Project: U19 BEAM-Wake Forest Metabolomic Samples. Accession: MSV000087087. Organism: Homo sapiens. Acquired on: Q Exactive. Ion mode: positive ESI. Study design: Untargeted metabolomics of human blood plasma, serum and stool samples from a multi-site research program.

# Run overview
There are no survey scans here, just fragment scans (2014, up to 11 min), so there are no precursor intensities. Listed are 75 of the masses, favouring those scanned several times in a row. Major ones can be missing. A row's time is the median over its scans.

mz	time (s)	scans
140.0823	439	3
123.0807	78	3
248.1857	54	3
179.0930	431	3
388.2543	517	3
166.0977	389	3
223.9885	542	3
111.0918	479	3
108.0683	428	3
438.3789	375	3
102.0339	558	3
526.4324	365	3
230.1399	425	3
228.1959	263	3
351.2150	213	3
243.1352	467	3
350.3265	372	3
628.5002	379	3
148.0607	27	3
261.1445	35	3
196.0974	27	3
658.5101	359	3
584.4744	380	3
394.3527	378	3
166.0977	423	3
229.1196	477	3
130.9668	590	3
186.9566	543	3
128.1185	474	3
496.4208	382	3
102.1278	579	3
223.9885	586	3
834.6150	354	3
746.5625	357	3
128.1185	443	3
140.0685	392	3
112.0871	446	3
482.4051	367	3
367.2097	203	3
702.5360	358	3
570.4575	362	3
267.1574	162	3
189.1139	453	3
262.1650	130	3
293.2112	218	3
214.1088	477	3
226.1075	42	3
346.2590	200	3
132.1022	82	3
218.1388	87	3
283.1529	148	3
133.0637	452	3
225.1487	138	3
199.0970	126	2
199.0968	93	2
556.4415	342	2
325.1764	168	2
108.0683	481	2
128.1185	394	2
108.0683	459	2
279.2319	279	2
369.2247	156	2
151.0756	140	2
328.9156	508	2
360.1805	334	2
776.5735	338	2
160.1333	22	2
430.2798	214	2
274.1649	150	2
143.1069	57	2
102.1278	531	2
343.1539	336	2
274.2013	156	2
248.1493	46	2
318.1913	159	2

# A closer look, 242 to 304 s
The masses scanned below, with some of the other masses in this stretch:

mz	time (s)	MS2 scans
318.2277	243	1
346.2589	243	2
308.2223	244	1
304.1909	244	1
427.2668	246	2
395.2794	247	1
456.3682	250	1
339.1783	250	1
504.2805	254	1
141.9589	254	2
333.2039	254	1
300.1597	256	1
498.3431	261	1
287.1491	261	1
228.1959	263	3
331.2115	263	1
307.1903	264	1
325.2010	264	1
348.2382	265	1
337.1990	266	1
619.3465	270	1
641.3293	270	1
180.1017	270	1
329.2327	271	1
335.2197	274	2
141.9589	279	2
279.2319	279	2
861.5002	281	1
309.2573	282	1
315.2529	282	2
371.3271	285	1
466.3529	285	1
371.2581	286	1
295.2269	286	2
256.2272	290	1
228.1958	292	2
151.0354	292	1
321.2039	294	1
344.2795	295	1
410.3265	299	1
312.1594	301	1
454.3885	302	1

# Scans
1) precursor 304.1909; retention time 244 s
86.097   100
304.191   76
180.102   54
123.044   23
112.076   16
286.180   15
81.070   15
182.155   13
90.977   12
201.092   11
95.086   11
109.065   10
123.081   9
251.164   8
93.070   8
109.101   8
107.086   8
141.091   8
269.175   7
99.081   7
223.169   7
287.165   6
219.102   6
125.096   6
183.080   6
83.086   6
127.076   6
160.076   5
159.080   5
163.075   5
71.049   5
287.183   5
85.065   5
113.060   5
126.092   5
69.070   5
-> Ion formula C18H26NO3+; adduct and structure open.
Fragment ions: 69.070 = C5H9+ | 71.049 = C4H7O+ | 81.070 = C6H9+ | 83.086 = C6H11+ | 85.065 = C5H9O+ | 86.097 = C5H12N+ | 93.070 = C7H9+ | 95.086 = C7H11+ | 99.081 = C6H11O+ | 107.086 = C8H11+ loss of C10H15NO3 | 109.065 = C7H9O+ loss of C11H17NO2 | 109.101 = C8H13+ loss of C10H13NO3 | 112.076 = C6H10NO+ loss of C12H16O2 | 113.060 = C6H9O2+ loss of C12H17NO | 123.044 = C7H7O2+ loss of C11H19NO | 123.081 = C8H11O+ loss of C10H15NO2 | 125.096 = C8H13O+ loss of C10H13NO2 | 126.092 = C7H12NO+ loss of C11H14O2 | 127.076 = C7H11O2+ loss of C11H15NO | 141.091 = C8H13O2+ loss of C10H13NO | 159.080 = C11H11O+ loss of C7H15NO2 | 160.076 = C10H10NO+ loss of C8H16O2 | 163.075 = C10H11O2+ loss of C8H15NO | 180.102 = C10H14NO2+ loss of C8H12O | 182.155 = C11H20NO+ loss of C7H6O2 | 201.092 = C13H13O2+ loss of C5H13NO | 219.102 = C13H15O3+ loss of C5H11N | 223.169 = C14H23O2+ loss of C4H3NO | 251.164 = C15H23O3+ loss of C3H3N | 286.180 = C18H24NO2+ loss of H2O | 287.165 = C18H23O3+ loss of NH3 | 304.191 = C18H26NO3+ precursor

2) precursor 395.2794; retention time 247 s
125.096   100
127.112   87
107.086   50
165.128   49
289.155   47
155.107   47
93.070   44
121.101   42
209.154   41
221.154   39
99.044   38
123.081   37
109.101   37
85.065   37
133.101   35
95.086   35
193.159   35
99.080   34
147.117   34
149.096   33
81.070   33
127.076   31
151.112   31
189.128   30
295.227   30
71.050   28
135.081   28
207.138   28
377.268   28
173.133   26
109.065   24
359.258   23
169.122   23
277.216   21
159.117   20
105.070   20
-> Ion formula C23H39O5+; adduct and structure open.
Fragment ions: 71.050 = C4H7O+ | 81.070 = C6H9+ | 85.065 = C5H9O+ | 93.070 = C7H9+ | 95.086 = C7H11+ | 99.044 = C5H7O2+ | 99.080 = C6H11O+ | 105.070 = C8H9+ | 107.086 = C8H11+ | 109.065 = C7H9O+ | 109.101 = C8H13+ | 121.101 = C9H13+ | 123.081 = C8H11O+ | 125.096 = C8H13O+ | 127.076 = C7H11O2+ | 127.112 = C8H15O+ | 133.101 = C10H13+ | 135.081 = C9H11O+ | 147.117 = C11H15+ | 149.096 = C10H13O+ | 151.112 = C10H15O+ | 155.107 = C9H15O2+ | 159.117 = C12H15+ | 165.128 = C11H17O+ | 169.122 = C10H17O2+ | 173.133 = C13H17+ | 189.128 = C13H17O+ | 193.159 = C13H21O+ | 207.138 = C13H19O2+ loss of C10H20O3 | 209.154 = C13H21O2+ loss of C10H18O3 | 221.154 = C14H21O2+ loss of C9H18O3 | 277.216 = C18H29O2+ loss of C5H10O3 | 295.227 = C18H31O3+ loss of C5H8O2 | 359.258 = C23H35O3+ loss of 2 H2O | 377.268 = C23H37O4+ loss of H2O

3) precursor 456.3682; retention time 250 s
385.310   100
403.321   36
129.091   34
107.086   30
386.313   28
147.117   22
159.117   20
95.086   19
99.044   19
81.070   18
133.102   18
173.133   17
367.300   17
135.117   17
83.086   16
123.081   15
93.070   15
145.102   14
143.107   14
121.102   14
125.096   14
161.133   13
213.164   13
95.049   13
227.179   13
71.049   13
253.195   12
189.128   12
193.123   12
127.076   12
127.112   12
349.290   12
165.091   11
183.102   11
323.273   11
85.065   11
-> Ion formula C26H50NO5+; adduct and structure open. Class: Steroids and steroid derivatives.
Fragment ions: 71.049 = C4H7O+ | 81.070 = C6H9+ | 83.086 = C6H11+ | 85.065 = C5H9O+ | 93.070 = C7H9+ | 95.049 = C6H7O+ | 95.086 = C7H11+ | 99.044 = C5H7O2+ | 107.086 = C8H11+ | 121.102 = C9H13+ | 123.081 = C8H11O+ | 125.096 = C8H13O+ | 127.076 = C7H11O2+ | 127.112 = C8H15O+ | 129.091 = C7H13O2+ | 133.102 = C10H13+ | 135.117 = C10H15+ | 143.107 = C8H15O2+ | 145.102 = C11H13+ | 147.117 = C11H15+ | 159.117 = C12H15+ | 161.133 = C12H17+ | 165.091 = C10H13O2+ | 173.133 = C13H17+ | 183.102 = C10H15O3+ | 189.128 = C13H17O+ | 193.123 = C12H17O2+ | 213.164 = C16H21+ | 227.179 = C17H23+ | 323.273 = C24H35+ | 367.300 = C26H39O+ | 385.310 = C26H41O2+ | 403.321 = C26H43O3+ loss of 2 H2O + NH3

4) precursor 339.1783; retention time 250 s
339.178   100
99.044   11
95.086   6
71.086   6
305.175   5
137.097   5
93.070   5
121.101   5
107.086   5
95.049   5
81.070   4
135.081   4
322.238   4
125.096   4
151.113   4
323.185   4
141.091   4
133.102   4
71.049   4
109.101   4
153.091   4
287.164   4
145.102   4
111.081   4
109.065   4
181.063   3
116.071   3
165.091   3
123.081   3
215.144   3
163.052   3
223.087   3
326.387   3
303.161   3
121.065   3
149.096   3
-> Ion C16H28NaO6+, likely [M+Na]+ of C16H28O6; structure open. This ion alone may not settle the call.
Fragment ions: 71.049 = C4H7O+ | 71.086 = C5H11+ | 81.070 = C6H9+ | 93.070 = C7H9+ | 95.049 = C6H7O+ | 95.086 = C7H11+ | 99.044 = C5H7O2+ | 107.086 = C8H11+ | 109.065 = C7H9O+ | 109.101 = C8H13+ | 111.081 = C7H11O+ | 121.065 = C8H9O+ | 121.101 = C9H13+ | 123.081 = C8H11O+ | 125.096 = C8H13O+ | 133.102 = C10H13+ | 135.081 = C9H11O+ | 137.097 = C9H13O+ | 141.091 = C8H13O2+ loss of C8H15NaO4 | 145.102 = C11H13+ | 149.096 = C10H13O+ | 151.113 = C10H15O+ loss of C6H13NaO5 | 153.091 = C9H13O2+ loss of C7H15NaO4 | 165.091 = C10H13O2+ | 215.144 = C15H19O+ | 339.178 = C16H28NaO6+ precursor

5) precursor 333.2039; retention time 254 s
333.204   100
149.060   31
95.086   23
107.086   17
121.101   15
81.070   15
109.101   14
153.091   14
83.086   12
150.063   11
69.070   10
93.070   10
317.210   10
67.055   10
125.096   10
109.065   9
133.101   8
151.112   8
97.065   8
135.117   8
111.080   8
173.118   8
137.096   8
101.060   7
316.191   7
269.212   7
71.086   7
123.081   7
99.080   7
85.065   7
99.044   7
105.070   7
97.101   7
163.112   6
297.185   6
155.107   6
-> Ion formula C18H30NaO4+; adduct and structure open. This ion alone may not settle the call.
Fragment ions: 67.055 = C5H7+ | 69.070 = C5H9+ | 71.086 = C5H11+ | 81.070 = C6H9+ | 83.086 = C6H11+ | 85.065 = C5H9O+ | 93.070 = C7H9+ | 95.086 = C7H11+ | 97.065 = C6H9O+ | 97.101 = C7H13+ | 99.044 = C5H7O2+ | 99.080 = C6H11O+ | 101.060 = C5H9O2+ | 105.070 = C8H9+ | 107.086 = C8H11+ | 109.065 = C7H9O+ | 109.101 = C8H13+ | 111.080 = C7H11O+ | 121.101 = C9H13+ | 123.081 = C8H11O+ | 125.096 = C8H13O+ | 133.101 = C10H13+ | 135.117 = C10H15+ loss of C8H15NaO4 | 137.096 = C9H13O+ loss of C9H17NaO3 | 149.060 = C9H9O2+ | 151.112 = C10H15O+ loss of C8H15NaO3 | 153.091 = C9H13O2+ loss of C9H17NaO2 | 155.107 = C9H15O2+ loss of C9H15NaO2 | 163.112 = C11H15O+ loss of C7H15NaO3 | 173.118 = C9H17O3+ loss of C9H13NaO | 269.212 = C16H29O3+ loss of C2HNaO | 333.204 = C18H30NaO4+ precursor

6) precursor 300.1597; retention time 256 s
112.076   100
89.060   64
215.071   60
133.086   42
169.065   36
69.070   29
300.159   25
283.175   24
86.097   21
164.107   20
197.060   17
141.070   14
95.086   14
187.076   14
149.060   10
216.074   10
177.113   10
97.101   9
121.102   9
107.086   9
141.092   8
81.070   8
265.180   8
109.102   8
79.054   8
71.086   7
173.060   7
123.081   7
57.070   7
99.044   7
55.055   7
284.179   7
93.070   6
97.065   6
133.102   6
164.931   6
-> Ion C18H22NO3+, likely [M+H]+ of C18H21NO3; structure open.
Chance of each structure for C18H21NO3 [M+H]+: 49% O=C(C=CC=CC=Cc1ccc(O)c(O)c1)N1CCCCC1 | 51% other
Fragment ions: 55.055 = C4H7+ | 57.070 = C4H9+ | 69.070 = C5H9+ | 71.086 = C5H11+ | 79.054 = C6H7+ | 81.070 = C6H9+ | 86.097 = C5H12N+ | 93.070 = C7H9+ | 95.086 = C7H11+ | 97.065 = C6H9O+ | 97.101 = C7H13+ | 99.044 = C5H7O2+ | 107.086 = C8H11+ loss of C10H11NO3 | 109.102 = C8H13+ loss of C10H9NO3 | 112.076 = C6H10NO+ loss of C12H12O2 | 121.102 = C9H13+ loss of C9H9NO3 | 123.081 = C8H11O+ loss of C10H11NO2 | 133.102 = C10H13+ loss of C8H9NO3 | 141.070 = C11H9+ loss of C7H13NO3 | 141.092 = C8H13O2+ loss of C10H9NO | 149.060 = C9H9O2+ loss of C9H13NO | 164.107 = C10H14NO+ loss of C8H8O2 | 169.065 = C12H9O+ loss of C6H13NO2 | 173.060 = C11H9O2+ loss of C7H13NO | 187.076 = C12H11O2+ loss of C6H11NO | 197.060 = C13H9O2+ loss of C5H13NO | 215.071 = C13H11O3+ loss of C5H11N | 300.159 = C18H22NO3+ precursor

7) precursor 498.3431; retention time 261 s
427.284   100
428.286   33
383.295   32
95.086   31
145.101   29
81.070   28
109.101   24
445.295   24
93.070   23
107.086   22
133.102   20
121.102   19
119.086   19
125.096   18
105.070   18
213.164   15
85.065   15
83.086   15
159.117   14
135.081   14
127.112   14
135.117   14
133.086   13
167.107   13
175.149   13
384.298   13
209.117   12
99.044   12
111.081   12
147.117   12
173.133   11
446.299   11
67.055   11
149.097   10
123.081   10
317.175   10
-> Ion C27H48NO7+, likely [M+NH4]+ of C27H44O7; structure open. Class: Steroids and steroid derivatives.
Chance of each structure for C27H44O7 [M+NH4]+: 13% CC(CCCC(C(=O)O)C(=O)O)C1CCC2C3C(O)CC4CC(O)CCC4(C)C3CC(O)C12C (in silico) | 87% other
Fragment ions: 67.055 = C5H7+ | 81.070 = C6H9+ | 83.086 = C6H11+ | 85.065 = C5H9O+ | 93.070 = C7H9+ | 95.086 = C7H11+ | 99.044 = C5H7O2+ | 105.070 = C8H9+ | 107.086 = C8H11+ | 109.101 = C8H13+ | 111.081 = C7H11O+ | 119.086 = C9H11+ | 121.102 = C9H13+ | 123.081 = C8H11O+ | 125.096 = C8H13O+ | 127.112 = C8H15O+ | 133.102 = C10H13+ | 135.081 = C9H11O+ | 135.117 = C10H15+ | 145.101 = C11H13+ | 147.117 = C11H15+ | 149.097 = C10H13O+ | 159.117 = C12H15+ | 167.107 = C10H15O2+ | 173.133 = C13H17+ | 175.149 = C13H19+ | 209.117 = C12H17O3+ | 213.164 = C16H21+ | 383.295 = C26H39O2+ | 427.284 = C27H39O4+ | 445.295 = C27H41O5+ loss of 2 H2O + NH3

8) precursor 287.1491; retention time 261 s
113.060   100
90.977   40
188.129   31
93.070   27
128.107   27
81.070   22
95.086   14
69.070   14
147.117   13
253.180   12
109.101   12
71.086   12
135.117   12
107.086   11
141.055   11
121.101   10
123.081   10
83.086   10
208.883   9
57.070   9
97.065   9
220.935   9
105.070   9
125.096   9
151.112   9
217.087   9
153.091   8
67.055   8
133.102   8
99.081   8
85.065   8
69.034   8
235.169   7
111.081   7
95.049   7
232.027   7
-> Ion formula C14H23O6+; adduct and structure open.
Fragment ions: 57.070 = C4H9+ | 67.055 = C5H7+ | 69.034 = C4H5O+ | 69.070 = C5H9+ | 71.086 = C5H11+ | 81.070 = C6H9+ | 83.086 = C6H11+ | 85.065 = C5H9O+ | 93.070 = C7H9+ loss of C7H14O6 | 95.049 = C6H7O+ loss of C8H16O5 | 95.086 = C7H11+ loss of C7H12O6 | 97.065 = C6H9O+ loss of C8H14O5 | 99.081 = C6H11O+ loss of C8H12O5 | 105.070 = C8H9+ loss of C6H14O6 | 107.086 = C8H11+ loss of C6H12O6 | 109.101 = C8H13+ loss of C6H10O6 | 111.081 = C7H11O+ loss of C7H12O5 | 113.060 = C6H9O2+ loss of C8H14O4 | 121.101 = C9H13+ loss of C5H10O6 | 123.081 = C8H11O+ loss of C6H12O5 | 125.096 = C8H13O+ loss of C6H10O5 | 133.102 = C10H13+ loss of C4H10O6 | 135.117 = C10H15+ loss of C4H8O6 | 141.055 = C7H9O3+ loss of C7H14O3 | 147.117 = C11H15+ loss of C3H8O6 | 151.112 = C10H15O+ loss of C4H8O5 | 153.091 = C9H13O2+ loss of C5H10O4 | 217.087 = C13H13O3+

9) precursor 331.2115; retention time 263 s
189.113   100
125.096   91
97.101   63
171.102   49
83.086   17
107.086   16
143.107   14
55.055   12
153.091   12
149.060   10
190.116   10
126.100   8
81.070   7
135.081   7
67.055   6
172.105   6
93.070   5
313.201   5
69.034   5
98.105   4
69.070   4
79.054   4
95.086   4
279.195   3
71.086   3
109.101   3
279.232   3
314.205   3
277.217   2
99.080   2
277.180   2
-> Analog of MG 9:1;O2; mass difference +68.0626, +C5H8. (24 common, 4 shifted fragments) Ion C17H31O6+, neutral C17H30O6. Treat the relationship as a lead only.
Fragment ions: 55.055 = C4H7+ | 67.055 = C5H7+ | 69.034 = C4H5O+ | 69.070 = C5H9+ | 79.054 = C6H7+ | 81.070 = C6H9+ | 83.086 = C6H11+ | 93.070 = C7H9+ | 95.086 = C7H11+ | 97.101 = C7H13+ | 107.086 = C8H11+ | 109.101 = C8H13+ | 125.096 = C8H13O+ | 135.081 = C9H11O+ | 143.107 = C8H15O2+ loss of C9H16O4 | 153.091 = C9H13O2+ loss of C8H18O4 | 171.102 = C9H15O3+ loss of C8H16O3 | 189.113 = C9H17O4+ loss of C8H14O2 | 313.201 = C17H29O5+ loss of H2O

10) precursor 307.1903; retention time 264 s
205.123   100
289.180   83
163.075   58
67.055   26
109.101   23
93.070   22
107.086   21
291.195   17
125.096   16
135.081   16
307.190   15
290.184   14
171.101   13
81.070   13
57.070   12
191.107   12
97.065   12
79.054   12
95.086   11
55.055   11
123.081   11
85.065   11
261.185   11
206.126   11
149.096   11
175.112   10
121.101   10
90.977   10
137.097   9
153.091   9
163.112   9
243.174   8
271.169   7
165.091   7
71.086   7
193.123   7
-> Ion formula C18H27O4+; adduct and structure open. May be an in-source fragment.
Fragment ions: 55.055 = C4H7+ | 57.070 = C4H9+ | 67.055 = C5H7+ | 71.086 = C5H11+ | 79.054 = C6H7+ | 81.070 = C6H9+ | 85.065 = C5H9O+ | 93.070 = C7H9+ | 95.086 = C7H11+ | 97.065 = C6H9O+ | 107.086 = C8H11+ | 109.101 = C8H13+ loss of C10H14O4 | 121.101 = C9H13+ loss of C9H14O4 | 123.081 = C8H11O+ loss of C10H16O3 | 125.096 = C8H13O+ loss of C10H14O3 | 135.081 = C9H11O+ loss of C9H16O3 | 137.097 = C9H13O+ loss of C9H14O3 | 149.096 = C10H13O+ loss of C8H14O3 | 153.091 = C9H13O2+ loss of C9H14O2 | 163.075 = C10H11O2+ loss of C8H16O2 | 163.112 = C11H15O+ loss of C7H12O3 | 165.091 = C10H13O2+ loss of C8H14O2 | 171.101 = C9H15O3+ loss of C9H12O | 175.112 = C12H15O+ loss of C6H12O3 | 191.107 = C12H15O2+ loss of C6H12O2 | 193.123 = C12H17O2+ loss of C6H10O2 | 205.123 = C13H17O2+ loss of C5H10O2 | 243.174 = C17H23O+ loss of CH2O2 + H2O | 261.185 = C17H25O2+ loss of CH2O2 | 271.169 = C18H23O2+ loss of 2 H2O | 289.180 = C18H25O3+ loss of H2O | 307.190 = C18H27O4+ precursor

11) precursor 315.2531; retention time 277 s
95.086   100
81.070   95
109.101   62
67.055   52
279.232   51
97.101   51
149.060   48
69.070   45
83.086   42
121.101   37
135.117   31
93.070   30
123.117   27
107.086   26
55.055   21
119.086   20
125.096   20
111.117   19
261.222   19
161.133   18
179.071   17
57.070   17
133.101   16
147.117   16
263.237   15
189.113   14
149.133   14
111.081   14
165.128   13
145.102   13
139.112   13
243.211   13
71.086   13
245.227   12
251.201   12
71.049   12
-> Ion C18H35O4+, likely [M+H]+ of C18H34O4; structure open. Class: Fatty Acyls.
Fragment ions: 55.055 = C4H7+ | 57.070 = C4H9+ | 67.055 = C5H7+ | 69.070 = C5H9+ | 71.049 = C4H7O+ | 71.086 = C5H11+ | 81.070 = C6H9+ | 83.086 = C6H11+ | 93.070 = C7H9+ | 95.086 = C7H11+ | 97.101 = C7H13+ | 107.086 = C8H11+ | 109.101 = C8H13+ | 111.081 = C7H11O+ | 111.117 = C8H15+ | 119.086 = C9H11+ | 121.101 = C9H13+ | 123.117 = C9H15+ loss of C9H20O4 | 125.096 = C8H13O+ loss of C10H22O3 | 133.101 = C10H13+ | 135.117 = C10H15+ | 139.112 = C9H15O+ loss of C9H20O3 | 145.102 = C11H13+ | 147.117 = C11H15+ | 149.133 = C11H17+ | 161.133 = C12H17+ | 165.128 = C11H17O+ | 189.113 = C9H17O4+ loss of C9H18 | 243.211 = C18H27+ | 251.201 = C16H27O2+ | 261.222 = C18H29O+ loss of 3 H2O | 279.232 = C18H31O2+ loss of 2 H2O

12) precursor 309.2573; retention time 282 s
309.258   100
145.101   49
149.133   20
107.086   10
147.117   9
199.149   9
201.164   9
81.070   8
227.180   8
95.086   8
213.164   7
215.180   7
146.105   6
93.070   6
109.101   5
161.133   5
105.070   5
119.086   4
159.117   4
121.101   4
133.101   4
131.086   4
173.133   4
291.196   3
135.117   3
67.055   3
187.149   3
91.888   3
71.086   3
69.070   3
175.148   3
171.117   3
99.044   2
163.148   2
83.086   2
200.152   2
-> Ion formula C23H33+; adduct and structure open. May be an in-source fragment.
Fragment ions: 67.055 = C5H7+ | 69.070 = C5H9+ | 71.086 = C5H11+ | 81.070 = C6H9+ | 83.086 = C6H11+ | 93.070 = C7H9+ | 95.086 = C7H11+ | 105.070 = C8H9+ | 107.086 = C8H11+ | 109.101 = C8H13+ | 119.086 = C9H11+ loss of C14H22 | 121.101 = C9H13+ loss of C14H20 | 131.086 = C10H11+ loss of C13H22 | 133.101 = C10H13+ loss of C13H20 | 135.117 = C10H15+ loss of C13H18 | 145.101 = C11H13+ loss of C12H20 | 147.117 = C11H15+ loss of C12H18 | 149.133 = C11H17+ loss of C12H16 | 159.117 = C12H15+ loss of C11H18 | 161.133 = C12H17+ loss of C11H16 | 163.148 = C12H19+ loss of C11H14 | 171.117 = C13H15+ loss of C10H18 | 173.133 = C13H17+ loss of C10H16 | 175.148 = C13H19+ loss of C10H14 | 187.149 = C14H19+ loss of C9H14 | 199.149 = C15H19+ loss of C8H14 | 201.164 = C15H21+ loss of C8H12 | 213.164 = C16H21+ loss of C7H12 | 215.180 = C16H23+ loss of C7H10 | 227.180 = C17H23+ loss of C6H10 | 309.258 = C23H33+ precursor

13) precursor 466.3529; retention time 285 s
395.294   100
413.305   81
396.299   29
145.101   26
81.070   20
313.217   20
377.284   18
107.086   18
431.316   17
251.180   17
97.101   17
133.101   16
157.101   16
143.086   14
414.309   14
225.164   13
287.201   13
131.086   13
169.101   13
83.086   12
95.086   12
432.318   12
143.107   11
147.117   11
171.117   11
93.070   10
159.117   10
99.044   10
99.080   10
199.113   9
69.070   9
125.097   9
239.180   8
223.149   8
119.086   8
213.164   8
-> Level 3: related to the [M+NH4]+ ion of trihydroxycholestanoic acid, CC(CCCC(C)C1CCC2C3C(O)CC4CC(O)CCC4(C)C3CC(O)C12C)C(=O)O, with -H2 (-2.0157 Da). (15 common, 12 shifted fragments) That gives C27H44O5 ([M+NH4]+). Treat the relationship as a lead only.
Fragment ions: 81.070 = C6H9+ | 93.070 = C7H9+ | 95.086 = C7H11+ | 97.101 = C7H13+ | 107.086 = C8H11+ | 119.086 = C9H11+ | 131.086 = C10H11+ | 133.101 = C10H13+ | 143.086 = C11H11+ | 145.101 = C11H13+ | 147.117 = C11H15+ | 157.101 = C12H13+ | 159.117 = C12H15+ | 169.101 = C13H13+ | 171.117 = C13H15+ | 213.164 = C16H21+ | 223.149 = C17H19+ | 225.164 = C17H21+ | 239.180 = C18H23+ | 251.180 = C19H23+ | 377.284 = C27H37O+ | 395.294 = C27H39O2+ | 413.305 = C27H41O3+ loss of 2 H2O + NH3 | 431.316 = C27H43O4+ loss of H2O + NH3

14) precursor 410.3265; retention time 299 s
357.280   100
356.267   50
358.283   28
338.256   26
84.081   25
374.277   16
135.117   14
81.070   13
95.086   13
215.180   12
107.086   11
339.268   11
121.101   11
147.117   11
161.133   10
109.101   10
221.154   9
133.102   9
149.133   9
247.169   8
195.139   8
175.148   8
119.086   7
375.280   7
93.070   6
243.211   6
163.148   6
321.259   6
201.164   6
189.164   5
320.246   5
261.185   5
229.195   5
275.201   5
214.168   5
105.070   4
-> Ion formula C24H44NO4+; adduct and structure open. Class: Steroids and steroid derivatives.
Fragment ions: 81.070 = C6H9+ | 93.070 = C7H9+ | 95.086 = C7H11+ | 105.070 = C8H9+ | 107.086 = C8H11+ | 109.101 = C8H13+ | 119.086 = C9H11+ | 121.101 = C9H13+ | 133.102 = C10H13+ | 135.117 = C10H15+ | 147.117 = C11H15+ | 149.133 = C11H17+ | 161.133 = C12H17+ | 163.148 = C12H19+ | 175.148 = C13H19+ | 189.164 = C14H21+ | 195.139 = C12H19O2+ | 201.164 = C15H21+ | 215.180 = C16H23+ | 221.154 = C14H21O2+ loss of C10H23NO2 | 339.268 = C24H35O+ | 357.280 = C24H37O2+ loss of 2 H2O + NH3

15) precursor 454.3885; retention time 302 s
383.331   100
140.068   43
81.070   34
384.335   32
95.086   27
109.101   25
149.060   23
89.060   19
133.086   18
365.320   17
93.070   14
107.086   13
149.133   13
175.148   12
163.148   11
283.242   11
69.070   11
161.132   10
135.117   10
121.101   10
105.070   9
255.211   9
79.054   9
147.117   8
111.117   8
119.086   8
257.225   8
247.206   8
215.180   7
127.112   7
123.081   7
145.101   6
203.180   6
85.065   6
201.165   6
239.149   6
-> Ion C27H52NO4+, likely [M+NH4]+ of C27H48O4; structure open. Class: Steroids and steroid derivatives.
Fragment ions: 69.070 = C5H9+ | 79.054 = C6H7+ | 81.070 = C6H9+ | 85.065 = C5H9O+ | 93.070 = C7H9+ | 95.086 = C7H11+ | 105.070 = C8H9+ | 107.086 = C8H11+ | 109.101 = C8H13+ | 111.117 = C8H15+ | 119.086 = C9H11+ | 121.101 = C9H13+ | 123.081 = C8H11O+ | 127.112 = C8H15O+ | 135.117 = C10H15+ | 145.101 = C11H13+ | 147.117 = C11H15+ | 149.060 = C9H9O2+ | 149.133 = C11H17+ | 161.132 = C12H17+ | 163.148 = C12H19+ | 175.148 = C13H19+ | 201.165 = C15H21+ | 203.180 = C15H23+ | 215.180 = C16H23+ | 247.206 = C17H27O+ | 365.320 = C27H41+ | 383.331 = C27H43O+

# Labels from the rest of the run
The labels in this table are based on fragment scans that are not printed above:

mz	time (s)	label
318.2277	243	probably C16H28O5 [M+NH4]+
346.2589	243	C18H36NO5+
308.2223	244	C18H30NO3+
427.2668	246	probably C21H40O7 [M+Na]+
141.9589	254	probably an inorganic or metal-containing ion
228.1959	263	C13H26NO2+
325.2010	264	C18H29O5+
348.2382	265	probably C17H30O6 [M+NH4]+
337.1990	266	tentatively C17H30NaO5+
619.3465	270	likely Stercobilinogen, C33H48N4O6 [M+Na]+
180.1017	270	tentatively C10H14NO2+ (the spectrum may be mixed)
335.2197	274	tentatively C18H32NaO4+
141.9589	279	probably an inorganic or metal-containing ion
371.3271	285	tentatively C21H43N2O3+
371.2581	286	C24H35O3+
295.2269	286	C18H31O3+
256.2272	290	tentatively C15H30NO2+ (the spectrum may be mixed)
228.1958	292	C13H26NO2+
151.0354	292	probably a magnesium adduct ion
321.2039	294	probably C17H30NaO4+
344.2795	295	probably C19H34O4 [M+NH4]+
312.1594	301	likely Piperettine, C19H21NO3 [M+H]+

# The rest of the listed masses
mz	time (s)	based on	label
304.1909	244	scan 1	C18H26NO3+
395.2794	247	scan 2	C23H39O5+
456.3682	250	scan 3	C26H50NO5+
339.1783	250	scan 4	probably C16H28O6 [M+Na]+
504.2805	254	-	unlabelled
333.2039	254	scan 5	probably C18H30NaO4+
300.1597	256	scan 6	probably C18H21NO3 [M+H]+
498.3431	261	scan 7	probably C27H44O7 [M+NH4]+
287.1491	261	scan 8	C14H23O6+
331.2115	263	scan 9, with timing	probably [M+H]+ of the molecule that gives 348.2382 (C17H30O6)
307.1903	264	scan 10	C18H27O4+
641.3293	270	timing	probably [M+2Na-H]+ of the molecule that gives 619.3465 (likely Stercobilinogen)
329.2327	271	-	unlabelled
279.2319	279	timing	probably [M+H-2H2O]+ of the molecule that gives 315.2529 (C18H34O4)
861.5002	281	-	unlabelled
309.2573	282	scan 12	probably C23H33+
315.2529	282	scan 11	probably C18H34O4 [M+H]+
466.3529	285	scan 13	probably C27H44O5 [M+NH4]+
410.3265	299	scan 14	C24H44NO4+
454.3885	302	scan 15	probably C27H48O4 [M+NH4]+

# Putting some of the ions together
- At 265 s, 2 masses probably come from one molecule, C17H30O6: 348.2382 [M+NH4]+ and 331.2115 [M+H]+.
- At 270 s, 2 masses probably come from one molecule, likely Stercobilinogen (C33H48N4O6): 619.3465 [M+Na]+ and 641.3293 [M+2Na-H]+.
- At 282 s, 2 masses probably come from one molecule, C18H34O4: 315.2529 [M+H]+ and 279.2319 [M+H-2H2O]+.